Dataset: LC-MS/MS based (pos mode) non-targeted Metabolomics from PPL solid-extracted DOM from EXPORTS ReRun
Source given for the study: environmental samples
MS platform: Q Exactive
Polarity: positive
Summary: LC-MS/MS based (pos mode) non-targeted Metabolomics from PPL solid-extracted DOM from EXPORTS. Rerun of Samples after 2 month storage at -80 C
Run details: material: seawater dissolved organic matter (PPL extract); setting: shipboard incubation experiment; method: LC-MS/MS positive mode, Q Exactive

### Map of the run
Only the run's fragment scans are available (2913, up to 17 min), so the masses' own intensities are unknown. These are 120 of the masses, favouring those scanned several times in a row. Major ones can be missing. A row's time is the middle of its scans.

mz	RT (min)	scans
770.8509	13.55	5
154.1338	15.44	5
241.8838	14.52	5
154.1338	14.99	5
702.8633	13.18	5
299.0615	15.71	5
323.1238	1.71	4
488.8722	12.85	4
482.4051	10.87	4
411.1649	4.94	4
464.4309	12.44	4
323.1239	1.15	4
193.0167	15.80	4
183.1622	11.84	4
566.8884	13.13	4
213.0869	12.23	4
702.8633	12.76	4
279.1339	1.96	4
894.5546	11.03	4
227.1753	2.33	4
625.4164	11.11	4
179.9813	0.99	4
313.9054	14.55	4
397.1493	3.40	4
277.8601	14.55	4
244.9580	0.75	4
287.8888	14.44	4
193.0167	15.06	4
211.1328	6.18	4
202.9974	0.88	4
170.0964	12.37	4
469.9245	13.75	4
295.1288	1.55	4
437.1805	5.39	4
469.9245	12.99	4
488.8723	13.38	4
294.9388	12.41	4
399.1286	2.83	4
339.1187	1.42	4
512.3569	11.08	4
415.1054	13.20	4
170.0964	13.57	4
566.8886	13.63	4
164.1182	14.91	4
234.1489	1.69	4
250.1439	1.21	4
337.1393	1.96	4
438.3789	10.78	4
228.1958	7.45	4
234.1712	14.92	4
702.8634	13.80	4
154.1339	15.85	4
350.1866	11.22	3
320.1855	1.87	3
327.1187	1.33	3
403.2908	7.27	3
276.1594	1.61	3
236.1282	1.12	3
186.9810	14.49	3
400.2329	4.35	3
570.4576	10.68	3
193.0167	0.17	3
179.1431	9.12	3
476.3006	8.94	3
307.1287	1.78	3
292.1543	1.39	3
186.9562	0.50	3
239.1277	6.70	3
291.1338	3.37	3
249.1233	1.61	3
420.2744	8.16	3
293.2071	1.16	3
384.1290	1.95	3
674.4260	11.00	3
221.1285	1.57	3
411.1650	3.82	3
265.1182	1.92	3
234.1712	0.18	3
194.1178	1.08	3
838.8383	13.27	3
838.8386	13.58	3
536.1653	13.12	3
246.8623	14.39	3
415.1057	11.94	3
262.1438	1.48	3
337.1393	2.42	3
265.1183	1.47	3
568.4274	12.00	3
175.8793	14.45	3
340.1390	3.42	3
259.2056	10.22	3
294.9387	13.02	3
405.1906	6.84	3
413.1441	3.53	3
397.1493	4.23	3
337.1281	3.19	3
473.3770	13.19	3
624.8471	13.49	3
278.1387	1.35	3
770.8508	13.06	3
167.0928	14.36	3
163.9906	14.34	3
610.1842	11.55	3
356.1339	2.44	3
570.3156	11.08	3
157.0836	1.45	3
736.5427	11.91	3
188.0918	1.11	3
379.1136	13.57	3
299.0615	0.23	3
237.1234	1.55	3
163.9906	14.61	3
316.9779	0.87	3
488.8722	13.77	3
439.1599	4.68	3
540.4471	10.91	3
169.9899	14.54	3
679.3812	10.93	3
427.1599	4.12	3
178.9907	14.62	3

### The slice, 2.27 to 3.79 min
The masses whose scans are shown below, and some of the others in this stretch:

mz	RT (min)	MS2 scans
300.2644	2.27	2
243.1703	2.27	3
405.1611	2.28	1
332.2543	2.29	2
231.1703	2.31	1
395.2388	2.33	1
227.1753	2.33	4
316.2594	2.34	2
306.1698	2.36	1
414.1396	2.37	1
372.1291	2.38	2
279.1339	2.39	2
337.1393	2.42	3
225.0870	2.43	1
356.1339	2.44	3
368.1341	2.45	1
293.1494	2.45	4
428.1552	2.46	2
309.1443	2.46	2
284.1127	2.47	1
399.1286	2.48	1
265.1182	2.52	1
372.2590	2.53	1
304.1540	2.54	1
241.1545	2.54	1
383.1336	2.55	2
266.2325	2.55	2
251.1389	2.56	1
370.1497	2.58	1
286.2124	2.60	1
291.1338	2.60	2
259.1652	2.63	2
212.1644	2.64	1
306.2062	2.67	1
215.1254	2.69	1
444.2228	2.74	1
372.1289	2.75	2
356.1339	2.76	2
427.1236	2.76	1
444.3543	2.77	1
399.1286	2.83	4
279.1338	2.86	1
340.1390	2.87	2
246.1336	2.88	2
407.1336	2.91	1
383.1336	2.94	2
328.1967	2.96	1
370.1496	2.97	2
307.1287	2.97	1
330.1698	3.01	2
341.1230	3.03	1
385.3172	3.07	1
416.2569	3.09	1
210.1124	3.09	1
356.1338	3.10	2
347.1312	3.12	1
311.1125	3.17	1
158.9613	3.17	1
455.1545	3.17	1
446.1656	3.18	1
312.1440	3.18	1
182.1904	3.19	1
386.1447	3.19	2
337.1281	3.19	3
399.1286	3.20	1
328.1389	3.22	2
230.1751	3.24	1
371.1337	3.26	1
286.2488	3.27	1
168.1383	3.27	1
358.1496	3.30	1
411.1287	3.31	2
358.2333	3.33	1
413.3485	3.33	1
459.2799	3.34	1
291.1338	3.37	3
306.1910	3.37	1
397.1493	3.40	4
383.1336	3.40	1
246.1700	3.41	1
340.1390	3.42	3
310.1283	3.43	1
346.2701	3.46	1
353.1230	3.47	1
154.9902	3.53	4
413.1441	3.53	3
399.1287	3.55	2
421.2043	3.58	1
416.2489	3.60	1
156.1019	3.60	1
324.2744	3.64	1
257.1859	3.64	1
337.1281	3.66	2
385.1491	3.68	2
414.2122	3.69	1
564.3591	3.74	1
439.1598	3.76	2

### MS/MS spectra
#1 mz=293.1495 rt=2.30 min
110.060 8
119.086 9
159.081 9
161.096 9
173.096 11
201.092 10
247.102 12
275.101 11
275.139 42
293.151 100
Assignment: Likely formula C15H20N2O4 ([M+H]+, ion C15H21N2O4+).
Peak assignments:
293.151: C15H21N2O4+ precursor
275.139: C15H19N2O3+
201.092: C13H13O2+
173.096: C12H13O+
161.096: C11H13O+
159.081: C11H11O+
119.086: C9H11+
110.060: C6H8NO+

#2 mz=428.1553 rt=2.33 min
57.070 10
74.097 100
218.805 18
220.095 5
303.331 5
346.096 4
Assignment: Low-mass fragments fit 74.097 C4H12N+, 57.070 C4H9+. No formula scored well. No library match.

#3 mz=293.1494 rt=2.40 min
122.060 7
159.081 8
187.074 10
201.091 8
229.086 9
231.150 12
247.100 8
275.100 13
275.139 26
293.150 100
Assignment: Ion formula probably C15H21N2O4+.
Peak assignments:
293.150: C15H21N2O4+ precursor
275.139: C15H19N2O3+
231.150: C14H19N2O+
229.086: C14H13O3+
201.091: C13H13O2+
159.081: C11H11O+
122.060: C7H8NO+

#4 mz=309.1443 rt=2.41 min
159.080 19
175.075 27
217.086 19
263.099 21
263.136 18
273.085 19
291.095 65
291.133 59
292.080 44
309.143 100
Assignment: No formula scored well. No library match.

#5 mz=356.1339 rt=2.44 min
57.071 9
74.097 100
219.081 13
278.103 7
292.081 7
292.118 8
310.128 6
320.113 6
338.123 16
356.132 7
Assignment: Ion formula C16H22NO8+; adduct and structure open.
Peak assignments:
356.132: C16H22NO8+ precursor
320.113: C16H18NO6+
310.128: C15H20NO6+
292.118: C15H18NO5+
278.103: C14H16NO5+
74.097: C4H12N+
57.071: C4H9+

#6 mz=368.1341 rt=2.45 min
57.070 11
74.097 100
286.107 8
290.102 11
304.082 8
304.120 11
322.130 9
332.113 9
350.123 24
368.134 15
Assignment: Ion formula C17H22NO8+; adduct and structure open.
Peak assignments:
368.134: C17H22NO8+ precursor
332.113: C17H18NO6+
322.130: C16H20NO6+
304.120: C16H18NO5+
304.082: C15H14NO6+
74.097: C4H12N+
57.070: C4H9+

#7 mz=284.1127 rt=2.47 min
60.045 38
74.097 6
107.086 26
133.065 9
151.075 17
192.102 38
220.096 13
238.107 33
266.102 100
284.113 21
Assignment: Likely formula C13H17NO6 ([M+H]+, ion C13H18NO6+).
Peak assignments:
284.113: C13H18NO6+ precursor
266.102: C13H16NO5+
238.107: C12H16NO4+
192.102: C11H14NO2+
151.075: C9H11O2+
133.065: C9H9O+
107.086: C8H11+
74.097: C4H12N+
60.045: C2H6NO+

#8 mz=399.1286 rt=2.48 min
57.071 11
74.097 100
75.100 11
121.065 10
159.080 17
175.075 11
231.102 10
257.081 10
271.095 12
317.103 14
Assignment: Ion formula C18H23O10+; adduct and structure open. This scan alone may not settle the call. Much of the strong signal is not assigned to this ion.

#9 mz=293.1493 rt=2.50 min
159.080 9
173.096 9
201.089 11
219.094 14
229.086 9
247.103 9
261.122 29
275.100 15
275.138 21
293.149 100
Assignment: Ion formula C15H21N2O4+; adduct and structure open. This scan alone may not settle the call.

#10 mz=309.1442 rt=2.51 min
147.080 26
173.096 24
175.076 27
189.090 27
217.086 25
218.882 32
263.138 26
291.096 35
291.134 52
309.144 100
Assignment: Ion formula probably C15H21N2O5+.
Peak assignments:
309.144: C15H21N2O5+ precursor
217.086: C13H13O3+
175.076: C11H11O2+
173.096: C12H13O+
147.080: C10H11O+

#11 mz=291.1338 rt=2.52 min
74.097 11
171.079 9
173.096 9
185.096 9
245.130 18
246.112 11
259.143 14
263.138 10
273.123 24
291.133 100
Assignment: Neutral losses: CH3NO to 246.112, CH2O2 to 245.130. Low-mass fragments fit 74.097 C4H12N+. No formula scored well. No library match.

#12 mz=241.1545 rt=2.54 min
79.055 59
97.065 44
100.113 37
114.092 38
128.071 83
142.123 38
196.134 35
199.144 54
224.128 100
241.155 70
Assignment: Ion formula C12H21N2O3+; adduct and structure open.
Peak assignments:
241.155: C12H21N2O3+ precursor
224.128: C12H18NO3+
199.144: C10H19N2O2+
196.134: C11H18NO2+
142.123: C8H16NO+
128.071: C6H10NO2+
114.092: C6H12NO+
100.113: C6H14N+
97.065: C6H9O+
79.055: C6H7+

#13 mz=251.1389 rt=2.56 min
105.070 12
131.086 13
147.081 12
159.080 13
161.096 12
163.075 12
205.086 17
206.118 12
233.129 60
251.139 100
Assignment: Likely formula C13H18N2O3 ([M+H]+, ion C13H19N2O3+).
Ranked candidates for C13H18N2O3 [M+H]+:
Heptabarb, CCC1(C2=CCCCCC2)C(=O)NC(=O)NC1=O, p=39%
something else, p=61%
Peak assignments:
251.139: C13H19N2O3+ precursor
233.129: C13H17N2O2+
206.118: C12H16NO2+
205.086: C12H13O3+
163.075: C10H11O2+
161.096: C11H13O+
159.080: C11H11O+
147.081: C10H11O+
131.086: C10H11+
105.070: C8H9+

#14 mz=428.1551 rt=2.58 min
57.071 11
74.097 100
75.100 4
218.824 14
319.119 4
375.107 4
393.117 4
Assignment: Ion formula probably C19H26NO10+. This ion alone may not settle the call.
Peak assignments:
319.119: C17H19O6+
57.071: C4H9+

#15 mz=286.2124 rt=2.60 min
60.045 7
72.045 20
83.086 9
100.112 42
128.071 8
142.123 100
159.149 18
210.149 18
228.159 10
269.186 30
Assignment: Ion formula C14H28N3O3+; adduct and structure open.
Peak assignments:
269.186: C14H25N2O3+
228.159: C12H22NO3+
210.149: C12H20NO2+
159.149: C8H19N2O+
142.123: C8H16NO+
128.071: C6H10NO2+
100.112: C6H14N+
83.086: C6H11+
72.045: C3H6NO+
60.045: C2H6NO+

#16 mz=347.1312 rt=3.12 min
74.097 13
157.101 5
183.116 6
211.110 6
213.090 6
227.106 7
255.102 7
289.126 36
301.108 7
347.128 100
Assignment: Low-mass fragments fit 74.097 C4H12N+. No formula scored well. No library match.

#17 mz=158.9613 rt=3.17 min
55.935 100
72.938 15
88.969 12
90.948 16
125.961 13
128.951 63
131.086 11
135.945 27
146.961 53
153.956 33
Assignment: Likely salt cluster ion.

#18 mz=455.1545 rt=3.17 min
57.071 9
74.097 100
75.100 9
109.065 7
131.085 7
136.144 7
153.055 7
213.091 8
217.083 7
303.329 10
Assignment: Low-mass fragments fit 153.055 C8H9O3+, 109.065 C7H9O+, 74.097 C4H12N+. No formula scored well. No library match.

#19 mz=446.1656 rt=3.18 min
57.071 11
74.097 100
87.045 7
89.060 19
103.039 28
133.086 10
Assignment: Ion formula probably C19H28NO11+. The call may need more than this one scan.
Peak assignments:
133.086: C6H13O3+
103.039: C4H7O3+
89.060: C4H9O2+
87.045: C4H7O2+
57.071: C4H9+

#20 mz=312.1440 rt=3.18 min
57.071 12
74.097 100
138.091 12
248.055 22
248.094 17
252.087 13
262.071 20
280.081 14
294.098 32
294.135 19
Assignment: Likely formula C15H21NO6 ([M+H]+, ion C15H22NO6+).
Peak assignments:
294.135: C15H20NO5+
252.087: C12H14NO5+
138.091: C8H12NO+
74.097: C4H12N+
57.071: C4H9+

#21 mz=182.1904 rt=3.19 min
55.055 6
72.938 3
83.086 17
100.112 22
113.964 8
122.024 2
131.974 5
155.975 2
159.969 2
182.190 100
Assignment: Ion formula C12H24N+; adduct and structure open. This scan alone may not settle the call.
Peak assignments:
182.190: C12H24N+ precursor
100.112: C6H14N+
83.086: C6H11+
55.055: C4H7+

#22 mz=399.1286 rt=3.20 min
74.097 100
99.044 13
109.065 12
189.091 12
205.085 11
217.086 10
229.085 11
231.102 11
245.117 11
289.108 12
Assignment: Likely formula C18H22O10 ([M+H]+, ion C18H23O10+).

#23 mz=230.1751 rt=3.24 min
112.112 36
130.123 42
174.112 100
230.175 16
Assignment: [M+H]+ of C12H23NO3, probably Icaridin, CCC(C)OC(=O)N1CCCCC1CCO. Likely class: Piperidines.
Ranked candidates for C12H23NO3 [M+H]+:
Icaridin, CCC(C)OC(=O)N1CCCCC1CCO, p=81%
something else, p=19%
Peak assignments:
230.175: C12H24NO3+ precursor
174.112: C8H16NO3+ (piece *OC(=O)N1CCCCC1CCO)
130.123: C7H16NO+ (piece *N1CCCCC1CCO)
112.112: C7H14N+

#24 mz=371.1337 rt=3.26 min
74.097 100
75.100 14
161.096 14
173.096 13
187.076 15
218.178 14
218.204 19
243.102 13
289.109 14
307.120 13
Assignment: Likely formula C17H22O9 ([M+H]+, ion C17H23O9+).
Peak assignments:
243.102: C15H15O3+
187.076: C12H11O2+
173.096: C12H13O+
161.096: C11H13O+

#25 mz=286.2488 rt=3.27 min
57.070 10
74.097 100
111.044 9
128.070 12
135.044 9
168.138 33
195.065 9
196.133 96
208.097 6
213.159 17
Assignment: Ion formula probably C15H32N3O2+. This ion alone may not settle the call.
Peak assignments:
213.159: C11H21N2O2+
168.138: C10H18NO+
135.044: C8H7O2+
128.070: C6H10NO2+
111.044: C6H7O2+
74.097: C4H12N+
57.070: C4H9+

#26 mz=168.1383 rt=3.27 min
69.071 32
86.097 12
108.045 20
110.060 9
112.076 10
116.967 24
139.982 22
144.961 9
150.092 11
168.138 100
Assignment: Ion formula C10H18NO+; adduct and structure open.

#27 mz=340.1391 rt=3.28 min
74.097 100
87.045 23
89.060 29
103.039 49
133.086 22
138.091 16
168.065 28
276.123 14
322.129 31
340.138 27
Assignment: Likely formula C16H21NO7 ([M+H]+, ion C16H22NO7+).
Peak assignments:
340.138: C16H22NO7+ precursor
322.129: C16H20NO6+
276.123: C15H18NO4+
168.065: C8H10NO3+
138.091: C8H12NO+
133.086: C6H13O3+
103.039: C4H7O3+
89.060: C4H9O2+
87.045: C4H7O2+
74.097: C4H12N+

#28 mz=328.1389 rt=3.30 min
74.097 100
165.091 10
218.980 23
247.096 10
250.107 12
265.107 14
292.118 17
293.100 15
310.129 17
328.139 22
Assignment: Likely formula C15H21NO7 ([M+H]+, ion C15H22NO7+).
Ranked candidates for C15H21NO7 [M+H]+:
Sesbanimide A, C=C1COC(O)(C2OCOC(C3CC(=O)NC(=O)C3)C2O)C1C, p=19%
Sesbanimide D, C=C(CO)C(C)C(=O)C1OCOC(C2CC(=O)NC(=O)C2)C1O, p=7%
C=C1CC(C)C(O)(C2OCOC(C3CC(=O)N=C(O)C3)C2O)O1, p=4%
something else, p=70%
Peak assignments:
328.139: C15H22NO7+ precursor
310.129: C15H20NO6+
292.118: C15H18NO5+
250.107: C13H16NO4+
165.091: C10H13O2+
74.097: C4H12N+

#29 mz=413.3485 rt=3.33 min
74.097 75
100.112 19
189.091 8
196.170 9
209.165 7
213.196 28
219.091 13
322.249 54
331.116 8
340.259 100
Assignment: Ion formula probably C22H45N4O3+.
Peak assignments:
340.259: C18H34N3O3+
213.196: C12H25N2O+
209.165: C12H21N2O+
196.170: C12H22NO+
189.091: C12H13O2+
100.112: C6H14N+
74.097: C4H12N+

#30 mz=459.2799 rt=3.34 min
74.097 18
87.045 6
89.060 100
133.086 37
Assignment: [M+H]+ of C20H42O11, probably decaethylene glycol, OCCOCCOCCOCCOCCOCCOCCOCCOCCOCCO. Likely class: Organooxygen compounds.
Ranked candidates for C20H42O11 [M+H]+:
decaethylene glycol, OCCOCCOCCOCCOCCOCCOCCOCCOCCOCCO, p=89%
something else, p=11%
Peak assignments:
133.086: C6H13O3+ (piece *CCOCCOCCO)
89.060: C4H9O2+ (piece *CCOCCO)
87.045: C4H7O2+

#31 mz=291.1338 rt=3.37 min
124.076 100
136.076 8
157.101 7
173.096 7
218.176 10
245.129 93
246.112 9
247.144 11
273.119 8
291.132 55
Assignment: Neutral losses: CO2 to 247.144, CH2O2 to 245.129. Candidate ion formulas, none certain: C15H19N2O4+, score 0.93. If right, neutral C15H18N2O4, [M+H]+. Assuming C15H19N2O4+: assigned product ions: 247.144 C14H19N2O2+, 245.129 C14H17N2O2+, 173.096 C12H13O+, 157.101 C12H13+, 136.076 C8H10NO+, 124.076 C7H10NO+. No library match.

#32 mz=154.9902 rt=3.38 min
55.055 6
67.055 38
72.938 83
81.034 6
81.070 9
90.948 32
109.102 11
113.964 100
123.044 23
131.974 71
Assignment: Likely iron adduct ion: FeC4H7N2O+.

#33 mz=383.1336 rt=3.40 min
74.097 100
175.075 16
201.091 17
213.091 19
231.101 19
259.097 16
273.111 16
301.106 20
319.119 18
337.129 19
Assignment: Likely formula C18H22O9 ([M+H]+, ion C18H23O9+).
Peak assignments:
337.129: C17H21O7+
319.119: C17H19O6+
259.097: C15H15O4+
231.101: C14H15O3+
213.091: C14H13O2+
201.091: C13H13O2+
175.075: C11H11O2+

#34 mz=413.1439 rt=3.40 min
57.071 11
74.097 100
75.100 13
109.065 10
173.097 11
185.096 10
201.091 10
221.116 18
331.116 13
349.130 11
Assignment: Ion formula C19H25O10+; adduct and structure open. This scan alone may not settle the call. Much of the strong signal is not assigned to this ion.

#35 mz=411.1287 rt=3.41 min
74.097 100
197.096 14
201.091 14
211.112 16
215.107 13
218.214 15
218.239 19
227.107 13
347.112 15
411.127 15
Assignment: Likely formula C19H22O10 ([M+H]+, ion C19H23O10+). This scan alone may not settle the call.
Peak assignments:
411.127: C19H23O10+ precursor
227.107: C15H15O2+
215.107: C14H15O2+
211.112: C15H15O+
201.091: C13H13O2+
197.096: C14H13O+

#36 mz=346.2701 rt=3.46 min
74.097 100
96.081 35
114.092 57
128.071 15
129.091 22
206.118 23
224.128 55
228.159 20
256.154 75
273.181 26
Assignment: Ion formula probably C17H36N3O4+. This scan alone may not settle the call.
Peak assignments:
273.181: C13H25N2O4+
228.159: C12H22NO3+
129.091: C7H13O2+
128.071: C6H10NO2+
114.092: C6H12NO+
96.081: C6H10N+
74.097: C4H12N+

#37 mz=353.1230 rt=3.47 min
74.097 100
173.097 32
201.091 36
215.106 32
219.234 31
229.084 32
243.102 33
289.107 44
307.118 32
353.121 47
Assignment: Likely formula C17H20O8 ([M+H]+, ion C17H21O8+).
Peak assignments:
353.121: C17H21O8+ precursor
307.118: C16H19O6+
289.107: C16H17O5+
243.102: C15H15O3+
201.091: C13H13O2+
173.097: C12H13O+

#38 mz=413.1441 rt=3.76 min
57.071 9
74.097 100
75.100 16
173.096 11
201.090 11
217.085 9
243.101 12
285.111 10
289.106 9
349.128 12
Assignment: Likely formula C19H24O10 ([M+H]+, ion C19H25O10+). Much of the strong signal is not assigned to this ion.

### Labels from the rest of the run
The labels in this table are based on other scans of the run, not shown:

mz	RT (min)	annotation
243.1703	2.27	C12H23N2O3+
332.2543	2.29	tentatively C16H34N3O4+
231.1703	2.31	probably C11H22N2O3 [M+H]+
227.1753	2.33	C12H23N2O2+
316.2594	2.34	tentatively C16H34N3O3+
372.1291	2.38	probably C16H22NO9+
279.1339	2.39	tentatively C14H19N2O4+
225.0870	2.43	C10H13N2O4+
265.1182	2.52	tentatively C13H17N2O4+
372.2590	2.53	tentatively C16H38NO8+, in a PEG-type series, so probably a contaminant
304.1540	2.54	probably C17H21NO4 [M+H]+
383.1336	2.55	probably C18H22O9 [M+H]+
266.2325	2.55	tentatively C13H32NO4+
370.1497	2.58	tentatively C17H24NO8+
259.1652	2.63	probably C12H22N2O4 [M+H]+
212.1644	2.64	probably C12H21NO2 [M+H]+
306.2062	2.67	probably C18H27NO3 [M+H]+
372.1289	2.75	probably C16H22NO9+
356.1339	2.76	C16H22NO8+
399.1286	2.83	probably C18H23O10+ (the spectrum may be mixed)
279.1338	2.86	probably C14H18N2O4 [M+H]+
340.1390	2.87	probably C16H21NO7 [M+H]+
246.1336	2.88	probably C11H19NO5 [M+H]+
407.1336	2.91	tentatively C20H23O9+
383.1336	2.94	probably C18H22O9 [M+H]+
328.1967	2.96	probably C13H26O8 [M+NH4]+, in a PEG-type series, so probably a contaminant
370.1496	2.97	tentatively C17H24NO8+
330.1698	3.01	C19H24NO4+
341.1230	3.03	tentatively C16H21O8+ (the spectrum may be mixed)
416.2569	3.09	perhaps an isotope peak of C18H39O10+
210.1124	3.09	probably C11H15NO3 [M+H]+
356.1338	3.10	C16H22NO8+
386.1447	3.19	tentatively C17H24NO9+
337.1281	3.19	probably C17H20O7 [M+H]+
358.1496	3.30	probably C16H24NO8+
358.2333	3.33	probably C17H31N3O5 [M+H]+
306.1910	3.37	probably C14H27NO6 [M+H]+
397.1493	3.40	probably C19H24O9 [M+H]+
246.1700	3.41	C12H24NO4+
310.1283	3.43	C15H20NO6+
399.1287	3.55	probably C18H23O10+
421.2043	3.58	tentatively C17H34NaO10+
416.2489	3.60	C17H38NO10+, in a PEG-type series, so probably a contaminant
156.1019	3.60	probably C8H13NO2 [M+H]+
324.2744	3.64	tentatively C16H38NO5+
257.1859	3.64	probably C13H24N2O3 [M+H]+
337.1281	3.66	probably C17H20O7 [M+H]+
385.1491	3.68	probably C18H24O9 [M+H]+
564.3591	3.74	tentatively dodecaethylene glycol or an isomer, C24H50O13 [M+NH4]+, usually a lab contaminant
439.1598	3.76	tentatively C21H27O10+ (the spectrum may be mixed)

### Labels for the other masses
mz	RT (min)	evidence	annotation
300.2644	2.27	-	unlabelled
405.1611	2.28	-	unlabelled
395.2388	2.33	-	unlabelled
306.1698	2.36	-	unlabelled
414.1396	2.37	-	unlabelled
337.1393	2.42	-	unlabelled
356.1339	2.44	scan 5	C16H22NO8+
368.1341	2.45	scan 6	C17H22NO8+
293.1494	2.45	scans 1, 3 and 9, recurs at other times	probably C15H20N2O4 [M+H]+ (perhaps background, or a peak's tail)
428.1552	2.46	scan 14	tentatively C19H26NO10+
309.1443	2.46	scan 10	tentatively C15H21N2O5+
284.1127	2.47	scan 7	probably C13H17NO6 [M+H]+
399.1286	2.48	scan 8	probably C18H23O10+ (the spectrum may be mixed)
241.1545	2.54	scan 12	C12H21N2O3+
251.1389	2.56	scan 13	probably C13H18N2O3 [M+H]+
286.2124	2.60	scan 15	C14H28N3O3+
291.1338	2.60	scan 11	unlabelled
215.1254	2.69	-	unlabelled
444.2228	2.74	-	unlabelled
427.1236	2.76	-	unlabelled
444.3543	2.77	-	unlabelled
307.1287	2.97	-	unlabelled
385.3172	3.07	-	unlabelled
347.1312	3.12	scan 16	unlabelled
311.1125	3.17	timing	probably [M+H-NH3]+ of the molecule that gives 328.1389 (C15H21NO7)
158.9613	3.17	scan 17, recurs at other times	probably a salt cluster ion (perhaps background, or a peak's tail)
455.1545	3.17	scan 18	unlabelled
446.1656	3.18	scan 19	tentatively C19H28NO11+
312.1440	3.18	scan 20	probably C15H21NO6 [M+H]+
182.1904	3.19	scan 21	probably C12H24N+
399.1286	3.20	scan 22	probably C18H22O10 [M+H]+
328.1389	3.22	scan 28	probably C15H21NO7 [M+H]+
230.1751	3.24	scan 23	likely Icaridin, C12H23NO3 [M+H]+
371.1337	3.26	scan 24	probably C17H22O9 [M+H]+
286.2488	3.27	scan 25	tentatively C15H32N3O2+
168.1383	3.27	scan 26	probably C10H18NO+
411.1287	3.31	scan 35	probably C19H22O10 [M+H]+
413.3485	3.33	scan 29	tentatively C22H45N4O3+
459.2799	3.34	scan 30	likely decaethylene glycol, C20H42O11 [M+H]+, usually a lab contaminant
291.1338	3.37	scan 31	unlabelled
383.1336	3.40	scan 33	probably C18H22O9 [M+H]+
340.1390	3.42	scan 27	probably C16H21NO7 [M+H]+
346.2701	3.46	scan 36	tentatively C17H36N3O4+
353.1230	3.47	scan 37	probably C17H20O8 [M+H]+
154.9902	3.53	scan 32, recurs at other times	probably an iron adduct ion (perhaps background, or a peak's tail)
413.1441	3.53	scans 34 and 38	probably C19H24O10 [M+H]+ (the spectrum may be mixed)
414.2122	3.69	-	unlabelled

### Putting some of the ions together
- At 3.22 min, 2 masses probably come from one molecule, C15H21NO7: 328.1389 [M+H]+ and 311.1125 [M+H-NH3]+.